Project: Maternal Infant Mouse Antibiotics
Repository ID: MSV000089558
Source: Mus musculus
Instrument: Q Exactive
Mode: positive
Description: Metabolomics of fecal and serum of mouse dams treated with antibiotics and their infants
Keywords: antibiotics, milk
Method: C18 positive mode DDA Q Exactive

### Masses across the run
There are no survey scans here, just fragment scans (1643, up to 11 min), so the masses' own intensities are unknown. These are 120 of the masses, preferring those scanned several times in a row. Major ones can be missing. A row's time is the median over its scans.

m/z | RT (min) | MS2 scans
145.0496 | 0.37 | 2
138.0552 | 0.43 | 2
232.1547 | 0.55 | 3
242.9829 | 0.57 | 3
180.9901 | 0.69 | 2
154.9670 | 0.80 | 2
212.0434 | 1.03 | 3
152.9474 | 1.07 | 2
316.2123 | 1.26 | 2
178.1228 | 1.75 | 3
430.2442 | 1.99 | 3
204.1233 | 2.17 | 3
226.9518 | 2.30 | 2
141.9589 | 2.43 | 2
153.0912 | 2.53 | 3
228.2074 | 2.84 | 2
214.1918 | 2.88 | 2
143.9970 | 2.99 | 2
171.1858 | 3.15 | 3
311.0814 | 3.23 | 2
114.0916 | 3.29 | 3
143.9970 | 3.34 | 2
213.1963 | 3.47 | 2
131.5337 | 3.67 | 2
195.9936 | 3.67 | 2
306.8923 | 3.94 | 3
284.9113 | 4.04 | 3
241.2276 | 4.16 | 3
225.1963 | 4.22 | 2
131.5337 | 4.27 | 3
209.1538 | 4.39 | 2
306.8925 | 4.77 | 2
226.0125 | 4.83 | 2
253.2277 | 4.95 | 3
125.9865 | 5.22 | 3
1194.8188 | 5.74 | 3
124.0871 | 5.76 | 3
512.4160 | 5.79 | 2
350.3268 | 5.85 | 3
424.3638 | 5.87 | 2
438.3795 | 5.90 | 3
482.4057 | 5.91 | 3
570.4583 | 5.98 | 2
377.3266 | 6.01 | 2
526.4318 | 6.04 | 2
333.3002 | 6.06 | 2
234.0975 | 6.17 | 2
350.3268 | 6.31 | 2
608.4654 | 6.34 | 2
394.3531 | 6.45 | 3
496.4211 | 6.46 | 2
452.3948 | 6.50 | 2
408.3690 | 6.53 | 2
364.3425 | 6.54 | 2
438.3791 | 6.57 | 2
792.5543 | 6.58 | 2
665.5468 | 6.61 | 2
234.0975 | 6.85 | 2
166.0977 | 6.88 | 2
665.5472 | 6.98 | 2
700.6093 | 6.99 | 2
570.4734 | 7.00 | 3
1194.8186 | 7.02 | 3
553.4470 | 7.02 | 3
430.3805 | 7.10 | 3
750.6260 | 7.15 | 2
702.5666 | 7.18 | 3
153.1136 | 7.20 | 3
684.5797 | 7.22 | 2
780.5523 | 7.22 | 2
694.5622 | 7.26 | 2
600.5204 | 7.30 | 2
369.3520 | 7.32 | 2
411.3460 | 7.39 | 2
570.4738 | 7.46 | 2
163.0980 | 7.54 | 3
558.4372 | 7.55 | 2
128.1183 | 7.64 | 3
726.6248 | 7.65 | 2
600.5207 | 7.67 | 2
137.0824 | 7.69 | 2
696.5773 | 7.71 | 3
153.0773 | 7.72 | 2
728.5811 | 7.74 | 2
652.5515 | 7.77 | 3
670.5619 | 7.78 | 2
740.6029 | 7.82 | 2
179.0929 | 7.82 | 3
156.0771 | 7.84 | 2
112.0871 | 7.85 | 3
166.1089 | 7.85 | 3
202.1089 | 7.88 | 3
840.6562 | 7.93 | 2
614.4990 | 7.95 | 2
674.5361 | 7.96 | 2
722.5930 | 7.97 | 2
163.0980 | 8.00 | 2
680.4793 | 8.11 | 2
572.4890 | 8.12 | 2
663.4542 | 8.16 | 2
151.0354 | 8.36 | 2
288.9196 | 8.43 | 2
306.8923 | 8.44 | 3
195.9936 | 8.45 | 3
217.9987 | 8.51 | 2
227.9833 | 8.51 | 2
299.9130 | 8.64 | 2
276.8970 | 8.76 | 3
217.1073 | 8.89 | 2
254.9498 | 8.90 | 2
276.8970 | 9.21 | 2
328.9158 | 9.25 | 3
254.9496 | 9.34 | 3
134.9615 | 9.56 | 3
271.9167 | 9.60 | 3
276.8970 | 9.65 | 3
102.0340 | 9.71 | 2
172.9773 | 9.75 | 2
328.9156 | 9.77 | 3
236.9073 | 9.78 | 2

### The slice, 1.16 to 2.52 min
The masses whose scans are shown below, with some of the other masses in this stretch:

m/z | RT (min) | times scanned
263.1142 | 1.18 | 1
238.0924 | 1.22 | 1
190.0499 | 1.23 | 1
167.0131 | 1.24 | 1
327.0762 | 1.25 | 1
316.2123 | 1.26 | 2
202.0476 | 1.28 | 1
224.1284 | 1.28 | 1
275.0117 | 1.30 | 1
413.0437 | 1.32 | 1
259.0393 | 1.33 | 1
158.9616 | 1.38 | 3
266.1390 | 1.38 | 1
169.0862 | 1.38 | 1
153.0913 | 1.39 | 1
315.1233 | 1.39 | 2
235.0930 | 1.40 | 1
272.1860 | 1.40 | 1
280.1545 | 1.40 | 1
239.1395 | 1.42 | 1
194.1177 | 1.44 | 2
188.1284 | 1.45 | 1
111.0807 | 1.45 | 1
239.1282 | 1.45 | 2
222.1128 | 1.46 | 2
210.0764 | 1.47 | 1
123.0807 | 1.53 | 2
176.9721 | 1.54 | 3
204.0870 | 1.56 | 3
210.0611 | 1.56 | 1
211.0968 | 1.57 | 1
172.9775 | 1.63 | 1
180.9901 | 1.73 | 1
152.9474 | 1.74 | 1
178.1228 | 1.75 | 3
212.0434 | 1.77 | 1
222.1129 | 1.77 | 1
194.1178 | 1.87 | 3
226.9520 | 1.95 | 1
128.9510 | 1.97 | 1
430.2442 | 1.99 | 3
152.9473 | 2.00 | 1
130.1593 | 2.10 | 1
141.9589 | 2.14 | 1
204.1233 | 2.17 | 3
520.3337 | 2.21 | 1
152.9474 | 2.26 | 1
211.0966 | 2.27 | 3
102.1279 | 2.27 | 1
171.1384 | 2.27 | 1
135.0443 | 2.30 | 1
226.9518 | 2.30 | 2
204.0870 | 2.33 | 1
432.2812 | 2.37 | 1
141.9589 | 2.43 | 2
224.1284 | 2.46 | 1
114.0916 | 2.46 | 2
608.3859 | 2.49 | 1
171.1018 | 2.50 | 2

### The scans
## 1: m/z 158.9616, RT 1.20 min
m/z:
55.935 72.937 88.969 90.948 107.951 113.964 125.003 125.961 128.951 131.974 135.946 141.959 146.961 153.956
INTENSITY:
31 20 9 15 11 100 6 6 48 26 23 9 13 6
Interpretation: Reads as salt cluster ion. Confidence 0.80.

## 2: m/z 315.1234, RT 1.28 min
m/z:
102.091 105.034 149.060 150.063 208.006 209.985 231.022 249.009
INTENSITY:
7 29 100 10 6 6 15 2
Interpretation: Likely Diethylene glycol dibenzoate, O=C(OCCOCCOC(=O)c1ccccc1)c1ccccc1 (C18H18O5, [M+H]+). A better scan would help confirm this. Confidence 0.74.
Annotated peaks:
- m/z 105.034 C7H5O+ benzoyl
- m/z 149.060 C9H9O2+ (*CCOC(=O)c1ccccc1)
Ranked candidates for C18H18O5 [M+H]+:
- Diethylene glycol dibenzoate, O=C(OCCOCCOC(=O)c1ccccc1)c1ccccc1, p=0.74
- something else, p=0.26

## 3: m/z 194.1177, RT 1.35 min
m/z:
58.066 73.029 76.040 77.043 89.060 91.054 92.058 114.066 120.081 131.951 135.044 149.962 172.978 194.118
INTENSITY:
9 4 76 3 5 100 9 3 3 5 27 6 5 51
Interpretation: Composition C11H16NO2+; not identified further. Confidence 1.00.
Annotated peaks:
- m/z 58.066 C3H8N+
- m/z 73.029 C3H5O2+
- m/z 76.040 C2H6NO2+
- m/z 91.054 C7H7+
- m/z 135.044 C8H7O2+
- m/z 194.118 precursor

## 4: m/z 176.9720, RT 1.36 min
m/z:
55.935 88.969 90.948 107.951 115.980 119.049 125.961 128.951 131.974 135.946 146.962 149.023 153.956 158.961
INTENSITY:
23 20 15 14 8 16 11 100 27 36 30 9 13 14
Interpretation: Reads as inorganic or metal-containing ion. Confidence 0.80.

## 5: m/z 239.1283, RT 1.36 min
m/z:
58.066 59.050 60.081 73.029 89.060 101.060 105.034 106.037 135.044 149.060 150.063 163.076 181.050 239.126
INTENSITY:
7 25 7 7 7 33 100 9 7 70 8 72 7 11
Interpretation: Likely formula C13H18O4 ([M+H]+, ion C13H19O4+). Confidence 0.71.
Annotated peaks:
- m/z 59.050 C3H7O+
- m/z 73.029 C3H5O2+
- m/z 89.060 C4H9O2+
- m/z 101.060 C5H9O2+
- m/z 105.034 C7H5O+
- m/z 135.044 C8H7O2+
- m/z 149.060 C9H9O2+
- m/z 163.076 C10H11O2+
- m/z 181.050 C9H9O4+
- m/z 239.126 precursor

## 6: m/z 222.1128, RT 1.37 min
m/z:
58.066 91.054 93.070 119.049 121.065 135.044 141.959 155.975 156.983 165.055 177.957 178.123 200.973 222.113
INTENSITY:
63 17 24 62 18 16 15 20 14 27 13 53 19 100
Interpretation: Composition C12H16NO3+; not identified further. Confidence 1.00.
Annotated peaks:
- m/z 58.066 C3H8N+
- m/z 91.054 C7H7+
- m/z 93.070 C7H9+
- m/z 119.049 C8H7O+
- m/z 121.065 C8H9O+
- m/z 135.044 C8H7O2+
- m/z 165.055 C9H9O3+
- m/z 178.123 C11H16NO+
- m/z 222.113 precursor

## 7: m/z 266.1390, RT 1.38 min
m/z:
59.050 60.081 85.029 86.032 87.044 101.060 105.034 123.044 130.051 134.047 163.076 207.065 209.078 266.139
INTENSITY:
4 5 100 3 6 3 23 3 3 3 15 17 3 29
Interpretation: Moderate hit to Benzoyl-carnitine, C[N+](C)(C)CC(CC(=O)O)OC(=O)c1ccccc1; C14H20NO4 as [M]+. The formula is firmer than the structure. (Benzenoids / Benzene and substituted derivatives).
Annotated peaks:
- m/z 60.081 C3H10N+
- m/z 85.029 C4H5O2+
- m/z 105.034 C7H5O+
- m/z 123.044 C7H7O2+
- m/z 207.065 C11H11O4+
- m/z 266.139 precursor

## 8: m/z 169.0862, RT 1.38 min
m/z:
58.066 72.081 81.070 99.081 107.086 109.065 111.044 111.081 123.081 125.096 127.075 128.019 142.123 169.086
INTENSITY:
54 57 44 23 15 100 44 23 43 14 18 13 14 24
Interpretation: Likely formula C9H12O3 ([M+H]+, ion C9H13O3+). Confidence 0.89.
Annotated peaks:
- m/z 81.070 C6H9+
- m/z 99.081 C6H11O+
- m/z 107.086 C8H11+
- m/z 109.065 C7H9O+
- m/z 111.044 C6H7O2+
- m/z 111.081 C7H11O+
- m/z 123.081 C8H11O+
- m/z 125.096 C8H13O+
- m/z 127.075 C7H11O2+
- m/z 169.086 precursor

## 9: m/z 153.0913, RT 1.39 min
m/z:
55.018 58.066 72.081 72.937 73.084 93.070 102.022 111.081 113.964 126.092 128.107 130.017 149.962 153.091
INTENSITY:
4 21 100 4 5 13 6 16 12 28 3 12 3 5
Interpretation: Composition C9H13O2+; not identified further. A better scan would help confirm this. Some main peaks are unassigned, so the spectrum may be mixed.

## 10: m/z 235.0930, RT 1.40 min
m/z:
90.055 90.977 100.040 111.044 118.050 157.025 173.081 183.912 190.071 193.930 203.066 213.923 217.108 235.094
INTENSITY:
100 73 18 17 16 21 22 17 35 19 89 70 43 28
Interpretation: Losses from the precursor: CH4O to 203.066, CH3NO to 190.071. Low-mass fragments fit 173.081 C8H13O4+, 118.050 C4H8NO3+, 111.044 C6H7O2+, 100.040 C4H6NO2+, 90.055 C3H8NO2+.

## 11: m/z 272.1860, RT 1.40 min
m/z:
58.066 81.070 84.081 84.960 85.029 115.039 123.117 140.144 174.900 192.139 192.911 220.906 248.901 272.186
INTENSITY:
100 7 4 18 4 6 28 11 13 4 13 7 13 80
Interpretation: Likely formula C14H25NO4 ([M+H]+, ion C14H26NO4+). Confidence 0.97.
Annotated peaks:
- m/z 58.066 C3H8N+
- m/z 81.070 C6H9+
- m/z 84.081 C5H10N+
- m/z 85.029 C4H5O2+
- m/z 115.039 C5H7O3+
- m/z 123.117 C9H15+
- m/z 140.144 C9H18N+
- m/z 272.186 precursor

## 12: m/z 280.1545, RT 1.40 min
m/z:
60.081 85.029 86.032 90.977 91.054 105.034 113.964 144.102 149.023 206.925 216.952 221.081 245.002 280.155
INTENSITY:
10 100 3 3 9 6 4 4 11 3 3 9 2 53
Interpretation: Composition C15H22NO4+; not identified further. Confidence 1.00.
Annotated peaks:
- m/z 60.081 C3H10N+
- m/z 85.029 C4H5O2+
- m/z 91.054 C7H7+
- m/z 105.034 C7H5O+
- m/z 149.023 C8H5O3+
- m/z 221.081 C12H13O4+
- m/z 280.155 precursor

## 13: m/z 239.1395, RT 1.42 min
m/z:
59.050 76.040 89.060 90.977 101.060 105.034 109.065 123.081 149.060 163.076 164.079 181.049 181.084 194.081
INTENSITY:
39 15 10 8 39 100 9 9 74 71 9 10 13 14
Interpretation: Likely formula C12H15NO3 ([M+NH4]+, ion C12H19N2O3+). Confidence 0.97.
Annotated peaks:
- m/z 59.050 C3H7O+
- m/z 76.040 C2H6NO2+
- m/z 101.060 C5H9O2+
- m/z 105.034 C7H5O+
- m/z 109.065 C7H9O+
- m/z 123.081 C8H11O+
- m/z 149.060 C9H9O2+
- m/z 163.076 C10H11O2+
- m/z 194.081 C10H12NO3+

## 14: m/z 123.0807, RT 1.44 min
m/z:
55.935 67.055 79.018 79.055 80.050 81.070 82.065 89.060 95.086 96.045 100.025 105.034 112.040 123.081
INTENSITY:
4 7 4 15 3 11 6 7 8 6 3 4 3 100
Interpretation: Composition C8H11O+; not identified further. Confidence 0.96.
Annotated peaks:
- m/z 67.055 C5H7+
- m/z 79.018 C5H3O+
- m/z 79.055 C6H7+
- m/z 81.070 C6H9+
- m/z 95.086 C7H11+
- m/z 123.081 precursor

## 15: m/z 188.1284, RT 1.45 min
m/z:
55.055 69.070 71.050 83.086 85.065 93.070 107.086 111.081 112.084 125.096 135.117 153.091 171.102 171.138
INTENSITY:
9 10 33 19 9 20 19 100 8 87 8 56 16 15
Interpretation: Likely formula C9H14O3 ([M+NH4]+, ion C9H18NO3+). Confidence 0.90.
Annotated peaks:
- m/z 55.055 C4H7+
- m/z 69.070 C5H9+
- m/z 71.050 C4H7O+
- m/z 83.086 C6H11+
- m/z 85.065 C5H9O+
- m/z 93.070 C7H9+
- m/z 107.086 C8H11+
- m/z 111.081 C7H11O+
- m/z 125.096 C8H13O+
- m/z 153.091 C9H13O2+
- m/z 171.102 C9H15O3+

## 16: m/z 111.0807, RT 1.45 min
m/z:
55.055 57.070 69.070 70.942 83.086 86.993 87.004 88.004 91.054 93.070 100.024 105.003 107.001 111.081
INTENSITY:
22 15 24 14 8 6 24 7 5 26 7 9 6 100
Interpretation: Composition C7H11O+; not identified further. Confidence 1.00.
Annotated peaks:
- m/z 55.055 C4H7+
- m/z 57.070 C4H9+
- m/z 69.070 C5H9+
- m/z 83.086 C6H11+
- m/z 93.070 C7H9+
- m/z 111.081 precursor

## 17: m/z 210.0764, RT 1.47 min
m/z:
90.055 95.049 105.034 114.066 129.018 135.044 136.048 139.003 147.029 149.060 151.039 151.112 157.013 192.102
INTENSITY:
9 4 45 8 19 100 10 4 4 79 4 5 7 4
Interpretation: Best ion formula, uncertain: C10H12NO4+. This spectrum alone may not be enough to confirm it. Confidence 0.81.
Annotated peaks:
- m/z 90.055 C3H8NO2+
- m/z 95.049 C6H7O+
- m/z 105.034 C7H5O+
- m/z 129.018 C5H5O4+
- m/z 135.044 C8H7O2+
- m/z 149.060 C9H9O2+

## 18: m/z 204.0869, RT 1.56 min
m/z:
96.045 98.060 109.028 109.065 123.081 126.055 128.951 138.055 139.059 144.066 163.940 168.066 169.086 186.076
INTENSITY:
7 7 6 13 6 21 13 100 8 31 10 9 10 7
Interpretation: Composition C8H14NO5+; not identified further. Confidence 1.00.
Annotated peaks:
- m/z 96.045 C5H6NO+
- m/z 98.060 C5H8NO+
- m/z 109.028 C6H5O2+
- m/z 109.065 C7H9O+
- m/z 126.055 C6H8NO2+
- m/z 138.055 C7H8NO2+
- m/z 144.066 C6H10NO3+
- m/z 168.066 C8H10NO3+
- m/z 186.076 C8H12NO4+
Ranked candidates for C8H15NO6 [M+H-H2O]+:
- N-acetylglucosamine, CC(=O)NC1C(O)OC(CO)C(O)C1O, p=0.26
- N-Acetyl-D-Mannosamine, CC(=O)NC(C=O)C(O)C(O)C(O)CO, p=0.21
- something else, p=0.53

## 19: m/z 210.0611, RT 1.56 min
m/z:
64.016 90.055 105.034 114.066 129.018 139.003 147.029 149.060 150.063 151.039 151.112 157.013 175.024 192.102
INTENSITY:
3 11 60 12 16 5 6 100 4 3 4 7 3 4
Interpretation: [M+NH4]+ of C6H8O7; best candidate, uncertain: Citric acid, O=C(O)CC(O)(CC(=O)O)C(=O)O. Some main peaks are unassigned, so the spectrum may be mixed.

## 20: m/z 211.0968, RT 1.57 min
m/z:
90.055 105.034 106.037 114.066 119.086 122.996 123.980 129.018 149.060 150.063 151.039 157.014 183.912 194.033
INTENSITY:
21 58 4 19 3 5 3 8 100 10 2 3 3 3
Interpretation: Likely formula C11H14O4 ([M+H]+, ion C11H15O4+). Confidence 0.96. Likely class: Benzene and substituted derivatives.
Annotated peaks:
- m/z 105.034 C7H5O+
- m/z 129.018 C5H5O4+
- m/z 149.060 C9H9O2+
Ranked candidates for C11H14O4 [M+H]+:
- 2-(2-Hydroxyethoxy)ethyl benzoate, O=C(OCCOCCO)c1ccccc1, p=0.55
- something else, p=0.45

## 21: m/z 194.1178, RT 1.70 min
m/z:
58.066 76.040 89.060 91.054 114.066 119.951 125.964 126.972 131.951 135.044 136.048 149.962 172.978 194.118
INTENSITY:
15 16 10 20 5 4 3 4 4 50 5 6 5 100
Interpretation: Composition C11H16NO2+; not identified further. Confidence 1.00.
Annotated peaks:
- m/z 58.066 C3H8N+
- m/z 76.040 C2H6NO2+
- m/z 91.054 C7H7+
- m/z 135.044 C8H7O2+
- m/z 194.118 precursor

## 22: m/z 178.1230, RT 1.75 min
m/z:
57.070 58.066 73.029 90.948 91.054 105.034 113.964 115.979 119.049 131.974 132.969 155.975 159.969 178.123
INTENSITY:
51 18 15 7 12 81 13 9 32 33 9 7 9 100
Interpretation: Composition C11H16NO+; not identified further. Confidence 0.98.
Annotated peaks:
- m/z 57.070 C4H9+
- m/z 58.066 C3H8N+
- m/z 91.054 C7H7+
- m/z 105.034 C7H5O+
- m/z 119.049 C8H7O+
- m/z 178.123 precursor

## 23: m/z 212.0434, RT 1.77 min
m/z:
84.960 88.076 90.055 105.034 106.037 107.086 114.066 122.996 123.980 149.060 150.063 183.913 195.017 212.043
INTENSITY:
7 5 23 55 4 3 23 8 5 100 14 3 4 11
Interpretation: Composition C4H11N3O5P+; not identified further.

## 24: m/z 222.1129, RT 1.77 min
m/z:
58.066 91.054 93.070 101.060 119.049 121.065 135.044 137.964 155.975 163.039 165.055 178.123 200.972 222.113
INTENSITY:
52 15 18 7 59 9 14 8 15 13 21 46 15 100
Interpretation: Composition C12H16NO3+; not identified further. Confidence 1.00.
Annotated peaks:
- m/z 58.066 C3H8N+
- m/z 91.054 C7H7+
- m/z 93.070 C7H9+
- m/z 101.060 C5H9O2+
- m/z 119.049 C8H7O+
- m/z 121.065 C8H9O+
- m/z 135.044 C8H7O2+
- m/z 163.039 C9H7O3+
- m/z 165.055 C9H9O3+
- m/z 178.123 C11H16NO+
- m/z 222.113 precursor

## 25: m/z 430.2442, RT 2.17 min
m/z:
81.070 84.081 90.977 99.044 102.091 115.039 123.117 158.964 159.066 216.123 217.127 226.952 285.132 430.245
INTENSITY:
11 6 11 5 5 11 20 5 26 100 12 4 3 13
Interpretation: Tentatively COC(=O)CCC(=O)OCCN1C(C)(C)CC(OC(=O)CCC(=O)OC)CC1(C)C or a related isomer (C21H35NO8, [M+H]+). Confidence 0.53. Likely class: Carboxylic acids and derivatives.
Annotated peaks:
- m/z 81.070 C6H9+
- m/z 84.081 C5H10N+
- m/z 99.044 C5H7O2+
- m/z 102.091 C5H12NO+
- m/z 115.039 C5H7O3+
- m/z 123.117 C9H15+
- m/z 159.066 C7H11O4+
- m/z 216.123 C10H18NO4+
- m/z 430.245 precursor
Ranked candidates for C21H35NO8 [M+H]+:
- COC(=O)CCC(=O)OCCN1C(C)(C)CC(OC(=O)CCC(=O)OC)CC1(C)C, p=0.45
- something else, p=0.55

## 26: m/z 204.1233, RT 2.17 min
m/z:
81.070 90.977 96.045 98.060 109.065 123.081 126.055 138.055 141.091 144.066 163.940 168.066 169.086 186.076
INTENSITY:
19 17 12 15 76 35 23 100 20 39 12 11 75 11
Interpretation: Composition C9H18NO4+; not identified further. Confidence 0.96.
Annotated peaks:
- m/z 81.070 C6H9+
- m/z 109.065 C7H9O+
- m/z 123.081 C8H11O+
- m/z 141.091 C8H13O2+
- m/z 169.086 C9H13O3+

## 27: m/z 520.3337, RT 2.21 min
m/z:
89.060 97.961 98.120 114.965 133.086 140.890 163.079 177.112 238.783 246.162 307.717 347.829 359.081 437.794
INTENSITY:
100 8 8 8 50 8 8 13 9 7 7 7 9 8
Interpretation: Likely undecaethylene glycol, OCCOCCOCCOCCOCCOCCOCCOCCOCCOCCOCCO (C22H46O12, [M+NH4]+). A better scan would help confirm this. Confidence 0.73.
Annotated peaks:
- m/z 89.060 C4H9O2+ (*CCOCCO)
- m/z 133.086 C6H13O3+ (*CCOCCOCCO)
- m/z 177.112 C8H17O4+ (*CCOCCOCCOCCO)
Ranked candidates for C22H46O12 [M+NH4]+:
- undecaethylene glycol, OCCOCCOCCOCCOCCOCCOCCOCCOCCOCCOCCO, p=0.73
- something else, p=0.27

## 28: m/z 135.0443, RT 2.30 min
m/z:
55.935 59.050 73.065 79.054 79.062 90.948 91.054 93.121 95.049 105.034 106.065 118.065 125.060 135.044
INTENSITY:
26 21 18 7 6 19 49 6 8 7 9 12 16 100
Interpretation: Composition C8H7O2+; not identified further.

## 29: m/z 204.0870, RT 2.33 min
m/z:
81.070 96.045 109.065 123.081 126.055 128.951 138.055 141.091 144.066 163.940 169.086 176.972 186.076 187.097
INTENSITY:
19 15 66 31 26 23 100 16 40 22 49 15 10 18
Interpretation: Composition C8H14NO5+; not identified further. Confidence 1.00.
Annotated peaks:
- m/z 81.070 C6H9+
- m/z 96.045 C5H6NO+
- m/z 109.065 C7H9O+
- m/z 126.055 C6H8NO2+
- m/z 138.055 C7H8NO2+
- m/z 144.066 C6H10NO3+
- m/z 186.076 C8H12NO4+

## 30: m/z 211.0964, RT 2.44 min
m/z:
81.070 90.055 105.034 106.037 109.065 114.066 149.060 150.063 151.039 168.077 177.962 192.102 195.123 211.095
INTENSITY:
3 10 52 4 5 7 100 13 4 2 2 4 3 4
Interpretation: Likely formula C11H14O4 ([M+H]+, ion C11H15O4+). Confidence 0.97. Likely class: Benzene and substituted derivatives.
Annotated peaks:
- m/z 105.034 C7H5O+
- m/z 109.065 C7H9O+
- m/z 149.060 C9H9O2+
- m/z 211.095 precursor
Ranked candidates for C11H14O4 [M+H]+:
- 2-(2-Hydroxyethoxy)ethyl benzoate, O=C(OCCOCCO)c1ccccc1, p=0.56
- something else, p=0.44

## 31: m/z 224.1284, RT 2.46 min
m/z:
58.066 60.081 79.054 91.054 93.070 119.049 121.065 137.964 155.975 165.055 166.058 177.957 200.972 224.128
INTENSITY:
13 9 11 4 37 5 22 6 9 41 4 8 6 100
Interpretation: Composition C12H18NO3+; not identified further. Confidence 1.00.
Annotated peaks:
- m/z 58.066 C3H8N+
- m/z 60.081 C3H10N+
- m/z 79.054 C6H7+
- m/z 91.054 C7H7+
- m/z 93.070 C7H9+
- m/z 119.049 C8H7O+
- m/z 121.065 C8H9O+
- m/z 165.055 C9H9O3+
- m/z 224.128 precursor

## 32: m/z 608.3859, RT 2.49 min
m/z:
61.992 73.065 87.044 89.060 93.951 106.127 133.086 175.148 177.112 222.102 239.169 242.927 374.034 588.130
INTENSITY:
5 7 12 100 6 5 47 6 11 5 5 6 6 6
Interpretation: Best structure, with high confidence: HO-PEG13-OH, OCCOCCOCCOCCOCCOCCOCCOCCOCCOCCOCCOCCOCCO (C26H54O14, [M+NH4]+). Confidence 0.94. Likely class: Organooxygen compounds.
Annotated peaks:
- m/z 73.065 C4H9O+
- m/z 87.044 C4H7O2+
- m/z 89.060 C4H9O2+ (*CCOCCO)
- m/z 133.086 C6H13O3+ (*CCOCCOCCO)
- m/z 175.148 C13H19+
- m/z 177.112 C8H17O4+ (*CCOCCOCCOCCO)
Ranked candidates for C26H54O14 [M+NH4]+:
- HO-PEG13-OH, OCCOCCOCCOCCOCCOCCOCCOCCOCCOCCOCCOCCOCCO, p=0.94
- something else, p=0.06

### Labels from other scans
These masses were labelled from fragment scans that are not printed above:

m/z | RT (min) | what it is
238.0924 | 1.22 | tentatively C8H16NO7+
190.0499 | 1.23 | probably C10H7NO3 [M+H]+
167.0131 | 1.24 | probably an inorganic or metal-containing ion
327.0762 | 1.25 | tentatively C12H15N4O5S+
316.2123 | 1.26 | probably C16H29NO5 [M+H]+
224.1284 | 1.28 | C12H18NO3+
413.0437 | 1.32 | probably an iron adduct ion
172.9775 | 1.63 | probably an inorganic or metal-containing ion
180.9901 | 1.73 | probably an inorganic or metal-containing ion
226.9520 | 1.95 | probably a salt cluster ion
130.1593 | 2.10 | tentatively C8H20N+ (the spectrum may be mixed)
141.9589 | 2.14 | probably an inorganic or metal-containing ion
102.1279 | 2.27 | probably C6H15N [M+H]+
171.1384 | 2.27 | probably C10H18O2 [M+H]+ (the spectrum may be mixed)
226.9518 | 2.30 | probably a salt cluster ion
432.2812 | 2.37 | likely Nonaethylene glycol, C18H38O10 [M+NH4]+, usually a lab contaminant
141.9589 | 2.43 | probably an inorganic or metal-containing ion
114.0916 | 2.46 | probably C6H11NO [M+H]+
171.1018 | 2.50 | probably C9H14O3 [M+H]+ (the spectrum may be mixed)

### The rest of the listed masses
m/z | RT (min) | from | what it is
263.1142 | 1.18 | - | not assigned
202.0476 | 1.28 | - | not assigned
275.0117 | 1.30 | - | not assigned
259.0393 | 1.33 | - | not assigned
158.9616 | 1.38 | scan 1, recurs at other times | probably a salt cluster ion (perhaps background, or a peak's tail)
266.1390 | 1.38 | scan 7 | tentatively Benzoyl-carnitine or an isomer, C14H20NO4 [M]+
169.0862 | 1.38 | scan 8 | probably C9H12O3 [M+H]+
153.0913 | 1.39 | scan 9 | probably C9H13O2+ (the spectrum may be mixed)
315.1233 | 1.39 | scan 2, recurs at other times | likely Diethylene glycol dibenzoate, C18H18O5 [M+H]+, usually a lab contaminant (perhaps background, or a peak's tail)
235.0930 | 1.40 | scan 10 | not assigned
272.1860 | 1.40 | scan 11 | probably C14H25NO4 [M+H]+
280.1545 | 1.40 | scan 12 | C15H22NO4+
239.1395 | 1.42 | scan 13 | probably C12H15NO3 [M+NH4]+
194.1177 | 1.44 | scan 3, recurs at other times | C11H16NO2+ (perhaps background, or a peak's tail)
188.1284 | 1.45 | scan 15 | probably C9H14O3 [M+NH4]+
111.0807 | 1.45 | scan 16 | C7H11O+
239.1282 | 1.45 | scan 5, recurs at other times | probably C13H18O4 [M+H]+ (perhaps background, or a peak's tail)
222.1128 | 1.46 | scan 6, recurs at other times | C12H16NO3+ (perhaps background, or a peak's tail)
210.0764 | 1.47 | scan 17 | tentatively C10H12NO4+
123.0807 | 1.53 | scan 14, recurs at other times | C8H11O+ (perhaps background, or a peak's tail)
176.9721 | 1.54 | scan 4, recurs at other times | probably an inorganic or metal-containing ion (perhaps background, or a peak's tail)
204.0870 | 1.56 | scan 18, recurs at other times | C8H14NO5+ (perhaps background, or a peak's tail)
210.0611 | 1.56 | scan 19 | tentatively Citric acid, C6H8O7 [M+NH4]+ (the spectrum may be mixed)
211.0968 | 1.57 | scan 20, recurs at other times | probably C11H14O4 [M+H]+ (perhaps background, or a peak's tail)
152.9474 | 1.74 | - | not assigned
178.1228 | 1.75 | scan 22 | C11H16NO+
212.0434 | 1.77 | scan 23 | probably C4H11N3O5P+
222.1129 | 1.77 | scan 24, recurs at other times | C12H16NO3+ (perhaps background, or a peak's tail)
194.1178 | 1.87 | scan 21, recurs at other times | C11H16NO2+ (perhaps background, or a peak's tail)
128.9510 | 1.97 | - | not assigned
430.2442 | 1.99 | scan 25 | tentatively COC(=O)CCC(=O)OCCN1C(C)(C)CC(OC(=O)CCC(=O)OC)CC1(C)C or an isomer, C21H35NO8 [M+H]+, usually a lab contaminant
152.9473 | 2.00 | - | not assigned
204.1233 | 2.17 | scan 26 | C9H18NO4+
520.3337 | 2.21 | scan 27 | likely undecaethylene glycol, C22H46O12 [M+NH4]+, usually a lab contaminant
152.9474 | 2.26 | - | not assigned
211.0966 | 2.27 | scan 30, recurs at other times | probably C11H14O4 [M+H]+ (perhaps background, or a peak's tail)
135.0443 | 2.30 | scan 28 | probably C8H7O2+
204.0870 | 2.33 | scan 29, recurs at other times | C8H14NO5+ (perhaps background, or a peak's tail)
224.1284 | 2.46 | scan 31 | C12H18NO3+
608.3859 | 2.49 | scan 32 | HO-PEG13-OH, C26H54O14 [M+NH4]+, usually a lab contaminant